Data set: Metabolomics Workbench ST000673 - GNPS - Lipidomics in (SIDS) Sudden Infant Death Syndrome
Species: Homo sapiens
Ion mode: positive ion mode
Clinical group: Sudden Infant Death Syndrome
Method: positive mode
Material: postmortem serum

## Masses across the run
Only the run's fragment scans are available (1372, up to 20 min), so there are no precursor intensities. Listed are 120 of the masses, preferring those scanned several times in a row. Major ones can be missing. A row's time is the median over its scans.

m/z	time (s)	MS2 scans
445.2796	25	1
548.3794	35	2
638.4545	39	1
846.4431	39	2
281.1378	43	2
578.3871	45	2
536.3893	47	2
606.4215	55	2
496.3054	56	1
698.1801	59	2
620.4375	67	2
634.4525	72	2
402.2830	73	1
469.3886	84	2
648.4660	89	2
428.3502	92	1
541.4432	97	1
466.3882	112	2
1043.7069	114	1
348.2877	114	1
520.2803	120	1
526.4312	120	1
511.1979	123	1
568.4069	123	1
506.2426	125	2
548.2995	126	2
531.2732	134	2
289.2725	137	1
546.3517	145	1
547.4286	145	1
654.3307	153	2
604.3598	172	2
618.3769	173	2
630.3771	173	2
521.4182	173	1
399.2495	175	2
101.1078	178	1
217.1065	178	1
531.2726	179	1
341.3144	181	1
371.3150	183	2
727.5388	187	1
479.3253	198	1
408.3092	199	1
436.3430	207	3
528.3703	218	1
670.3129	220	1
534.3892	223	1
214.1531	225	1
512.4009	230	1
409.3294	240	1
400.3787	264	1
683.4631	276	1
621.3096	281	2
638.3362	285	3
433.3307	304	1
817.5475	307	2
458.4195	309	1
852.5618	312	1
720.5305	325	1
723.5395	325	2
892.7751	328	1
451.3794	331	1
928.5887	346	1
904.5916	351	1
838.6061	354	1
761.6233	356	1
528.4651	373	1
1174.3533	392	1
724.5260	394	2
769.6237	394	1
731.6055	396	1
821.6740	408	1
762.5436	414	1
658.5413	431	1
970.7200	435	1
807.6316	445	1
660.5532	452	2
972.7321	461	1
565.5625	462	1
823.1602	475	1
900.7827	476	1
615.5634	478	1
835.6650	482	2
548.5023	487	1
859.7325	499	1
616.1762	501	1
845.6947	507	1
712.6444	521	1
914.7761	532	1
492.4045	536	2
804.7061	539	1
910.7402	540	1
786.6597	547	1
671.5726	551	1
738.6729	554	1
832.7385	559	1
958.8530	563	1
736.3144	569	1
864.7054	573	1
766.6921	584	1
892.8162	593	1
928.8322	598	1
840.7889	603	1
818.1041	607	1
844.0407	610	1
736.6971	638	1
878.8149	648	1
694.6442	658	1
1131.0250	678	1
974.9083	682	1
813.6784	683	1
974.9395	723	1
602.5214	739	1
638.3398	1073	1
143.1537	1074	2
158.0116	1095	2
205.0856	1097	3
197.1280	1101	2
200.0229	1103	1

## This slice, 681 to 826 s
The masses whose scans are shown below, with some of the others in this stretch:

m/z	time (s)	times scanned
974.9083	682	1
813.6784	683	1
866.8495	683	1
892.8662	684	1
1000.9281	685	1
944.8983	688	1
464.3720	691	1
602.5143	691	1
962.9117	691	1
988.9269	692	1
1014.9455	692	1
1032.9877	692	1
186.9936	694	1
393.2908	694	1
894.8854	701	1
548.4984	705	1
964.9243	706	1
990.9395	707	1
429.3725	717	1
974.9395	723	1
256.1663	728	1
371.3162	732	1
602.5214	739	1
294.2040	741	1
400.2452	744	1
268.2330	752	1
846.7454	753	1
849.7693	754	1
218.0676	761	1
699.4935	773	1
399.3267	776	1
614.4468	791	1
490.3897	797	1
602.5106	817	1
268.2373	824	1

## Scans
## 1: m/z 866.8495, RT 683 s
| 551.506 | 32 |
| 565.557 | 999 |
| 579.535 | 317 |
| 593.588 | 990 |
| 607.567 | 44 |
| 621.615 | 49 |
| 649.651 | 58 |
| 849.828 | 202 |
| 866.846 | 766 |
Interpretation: Neutral losses: NH3 to 849.828. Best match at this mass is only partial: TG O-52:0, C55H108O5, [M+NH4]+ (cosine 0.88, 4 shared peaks). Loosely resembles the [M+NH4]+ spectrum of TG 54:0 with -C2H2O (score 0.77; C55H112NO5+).

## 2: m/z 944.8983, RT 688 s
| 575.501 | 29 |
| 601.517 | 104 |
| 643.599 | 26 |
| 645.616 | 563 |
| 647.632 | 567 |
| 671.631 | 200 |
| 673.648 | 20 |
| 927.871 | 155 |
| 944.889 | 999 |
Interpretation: Neutral losses: NH3 to 927.871. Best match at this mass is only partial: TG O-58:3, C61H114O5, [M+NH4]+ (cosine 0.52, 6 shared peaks). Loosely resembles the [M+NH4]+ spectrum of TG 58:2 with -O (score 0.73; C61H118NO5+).

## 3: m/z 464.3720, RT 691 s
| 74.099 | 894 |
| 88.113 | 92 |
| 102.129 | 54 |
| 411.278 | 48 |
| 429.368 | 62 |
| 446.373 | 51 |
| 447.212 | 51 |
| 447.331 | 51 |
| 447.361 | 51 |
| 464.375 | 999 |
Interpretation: Ion formula probably C28H50NO4+. This scan alone may not settle the call.

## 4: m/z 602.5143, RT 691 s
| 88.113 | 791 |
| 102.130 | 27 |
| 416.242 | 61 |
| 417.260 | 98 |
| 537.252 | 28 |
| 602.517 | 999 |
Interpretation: Fragments with one fitting formula: 88.113 C5H14N+. Candidate ion formulas, none certain: C38H68NO4+, score 0.22.

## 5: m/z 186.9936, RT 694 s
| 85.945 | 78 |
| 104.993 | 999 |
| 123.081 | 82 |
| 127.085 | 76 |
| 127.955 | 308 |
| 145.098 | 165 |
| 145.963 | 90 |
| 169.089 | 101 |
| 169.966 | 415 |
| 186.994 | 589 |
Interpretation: Neutral losses: NH3 to 169.966.

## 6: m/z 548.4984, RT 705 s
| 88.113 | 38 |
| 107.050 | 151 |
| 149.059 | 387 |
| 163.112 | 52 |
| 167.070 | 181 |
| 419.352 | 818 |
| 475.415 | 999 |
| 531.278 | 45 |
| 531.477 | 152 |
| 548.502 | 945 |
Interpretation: Likely Irganox 1076, CCCCCCCCCCCCCCCCCCOC(=O)CCc1cc(C(C)(C)C)c(O)c(C(C)(C)C)c1 or a close isomer (C35H62O3, [M+NH4]+). Class: Fatty Acyls.
Peak assignments: 548.502 C35H66NO3+ precursor; 531.477 C35H63O3+ (loss of NH3); 475.415 C31H55O3+ (loss of C4H11N); 419.352 C27H47O3+ (loss of C8H19N); 167.070 C9H11O3+; 163.112 C11H15O+; 149.059 C9H9O2+; 107.050 C7H7O+
Possible structures for C35H62O3 [M+NH4]+ (probability): Irganox 1076, CCCCCCCCCCCCCCCCCCOC(=O)CCc1cc(C(C)(C)C)c(O)c(C(C)(C)C)c1 (39%); octadecyl 3-(2,3-ditert-butyl-4-hydroxyphenyl)propanoate, CCCCCCCCCCCCCCCCCCOC(=O)CCc1ccc(O)c(C(C)(C)C)c1C(C)(C)C (3%); not listed (58%)

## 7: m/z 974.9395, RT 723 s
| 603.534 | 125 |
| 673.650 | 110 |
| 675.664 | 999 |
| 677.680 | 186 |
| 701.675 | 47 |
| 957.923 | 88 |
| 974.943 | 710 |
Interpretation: Ion formula probably C63H124NO5+.
Peak assignments: 974.943 C63H124NO5+ precursor; 957.923 C63H121O5+ (loss of NH3); 677.680 C45H89O3+; 675.664 C45H87O3+; 673.650 C45H85O3+

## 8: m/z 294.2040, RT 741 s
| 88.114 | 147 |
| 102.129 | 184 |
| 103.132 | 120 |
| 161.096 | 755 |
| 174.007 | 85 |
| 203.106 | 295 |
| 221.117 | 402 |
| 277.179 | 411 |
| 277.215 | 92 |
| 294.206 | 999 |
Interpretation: Neutral losses: NH3 to 277.179. Fragments with one fitting formula: 102.129 C6H16N+.

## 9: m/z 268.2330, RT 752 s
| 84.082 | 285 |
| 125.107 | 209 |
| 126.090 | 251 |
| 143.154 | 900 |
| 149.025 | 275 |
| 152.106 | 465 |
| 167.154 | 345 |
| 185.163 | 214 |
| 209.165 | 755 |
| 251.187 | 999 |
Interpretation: Unassigned.

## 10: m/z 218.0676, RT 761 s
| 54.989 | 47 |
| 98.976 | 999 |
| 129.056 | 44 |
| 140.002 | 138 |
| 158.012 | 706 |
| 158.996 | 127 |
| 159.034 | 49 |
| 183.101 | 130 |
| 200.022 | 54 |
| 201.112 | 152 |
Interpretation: Reads as calcium adduct ion (CaC7H16NO4+).

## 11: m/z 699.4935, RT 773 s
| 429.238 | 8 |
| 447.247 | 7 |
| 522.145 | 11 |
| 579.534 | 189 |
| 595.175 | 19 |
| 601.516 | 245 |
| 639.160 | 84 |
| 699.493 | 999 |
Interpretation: Ion C37H73NaO8P+, likely [M+Na]+ of C37H73O8P; structure open. Class: Glycerophospholipids.
Peak assignments: 699.493 C37H73NaO8P+ precursor; 601.516 C37H70NaO4+ (loss of H3PO4); 579.534 C35H72NaO4+ (loss of C2HO4P)

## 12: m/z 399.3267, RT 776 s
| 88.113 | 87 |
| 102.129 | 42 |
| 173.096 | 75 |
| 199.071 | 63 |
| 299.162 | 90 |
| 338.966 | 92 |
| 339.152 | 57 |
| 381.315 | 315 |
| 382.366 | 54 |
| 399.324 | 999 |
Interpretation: Ion formula probably C27H43O2+.

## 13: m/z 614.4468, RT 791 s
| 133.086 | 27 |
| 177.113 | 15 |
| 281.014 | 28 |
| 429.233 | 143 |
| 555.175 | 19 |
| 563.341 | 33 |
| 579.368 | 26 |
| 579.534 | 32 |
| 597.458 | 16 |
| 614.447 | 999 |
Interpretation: Tentatively CCCCCCCCCCCCOCCOCCOCCOCCOCCOCCOCCOCCOCC(=O)O or a related isomer (C30H60O11, [M+NH4]+). Class: Carboxylic acids and derivatives.
Peak assignments: 614.447 C30H64NO11+ precursor; 429.233 C18H37O11+ (loss of C12H27N); 177.113 C8H17O4+; 133.086 C6H13O3+
Possible structures for C30H60O11 [M+NH4]+ (probability): CCCCCCCCCCCCOCCOCCOCCOCCOCCOCCOCCOCCOCC(=O)O (27%); CCCCCCCCOCCOCCOCCOCCOCCOCCOCCOCCOCC(=O)OC(C)(C)C (19%); not listed (54%)

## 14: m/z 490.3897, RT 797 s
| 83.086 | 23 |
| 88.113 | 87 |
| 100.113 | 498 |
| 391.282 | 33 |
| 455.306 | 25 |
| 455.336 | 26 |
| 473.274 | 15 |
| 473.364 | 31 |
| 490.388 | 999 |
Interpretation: Ion formula probably C30H52NO4+. This spectrum alone may not be enough to confirm it.
Peak assignments: 490.388 C30H52NO4+ precursor; 473.364 C30H49O4+ (loss of NH3); 391.282 C24H39O4+ (loss of C6H13N); 100.113 C6H14N+; 83.086 C6H11+

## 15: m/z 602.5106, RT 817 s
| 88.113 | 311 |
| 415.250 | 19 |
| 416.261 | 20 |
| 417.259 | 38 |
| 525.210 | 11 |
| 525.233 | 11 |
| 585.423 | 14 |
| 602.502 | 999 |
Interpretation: Fragments with one fitting formula: 88.113 C5H14N+. Candidate ion formulas, none certain: C38H68NO4+, score 0.12.

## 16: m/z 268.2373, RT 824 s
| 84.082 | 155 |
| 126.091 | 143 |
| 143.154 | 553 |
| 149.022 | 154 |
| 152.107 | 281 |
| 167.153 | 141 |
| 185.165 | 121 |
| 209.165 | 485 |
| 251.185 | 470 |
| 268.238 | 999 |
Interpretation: Neutral losses: C3H9N to 209.165. Fragments with one fitting formula: 143.154 C8H19N2+.

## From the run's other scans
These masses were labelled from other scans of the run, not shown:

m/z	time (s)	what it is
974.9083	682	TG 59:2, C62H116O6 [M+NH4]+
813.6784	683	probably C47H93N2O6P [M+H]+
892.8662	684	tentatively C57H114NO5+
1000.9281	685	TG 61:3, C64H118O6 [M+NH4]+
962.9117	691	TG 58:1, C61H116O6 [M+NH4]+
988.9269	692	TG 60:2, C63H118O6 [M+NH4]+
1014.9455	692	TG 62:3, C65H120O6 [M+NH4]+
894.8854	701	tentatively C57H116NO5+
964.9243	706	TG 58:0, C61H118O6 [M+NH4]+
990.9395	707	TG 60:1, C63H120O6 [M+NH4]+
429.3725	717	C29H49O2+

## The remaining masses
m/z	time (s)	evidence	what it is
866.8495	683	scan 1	no label
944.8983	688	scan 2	no label
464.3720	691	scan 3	tentatively C28H50NO4+
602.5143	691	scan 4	no label
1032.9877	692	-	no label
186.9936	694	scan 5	no label
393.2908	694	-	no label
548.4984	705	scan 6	likely Irganox 1076 or an isomer, C35H62O3 [M+NH4]+, usually a lab contaminant
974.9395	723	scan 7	tentatively C63H124NO5+
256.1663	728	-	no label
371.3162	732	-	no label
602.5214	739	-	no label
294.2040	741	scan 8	no label
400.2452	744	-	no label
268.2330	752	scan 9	no label
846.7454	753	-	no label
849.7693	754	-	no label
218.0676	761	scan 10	probably a calcium adduct ion
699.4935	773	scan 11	probably C37H73O8P [M+Na]+
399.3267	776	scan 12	tentatively C27H43O2+
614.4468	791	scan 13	tentatively CCCCCCCCCCCCOCCOCCOCCOCCOCCOCCOCCOCCOCC(=O)O or an isomer, C30H60O11 [M+NH4]+, usually a lab contaminant
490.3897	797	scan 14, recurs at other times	tentatively C30H52NO4+ (perhaps background, or a peak's tail)
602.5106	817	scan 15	no label
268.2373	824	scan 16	no label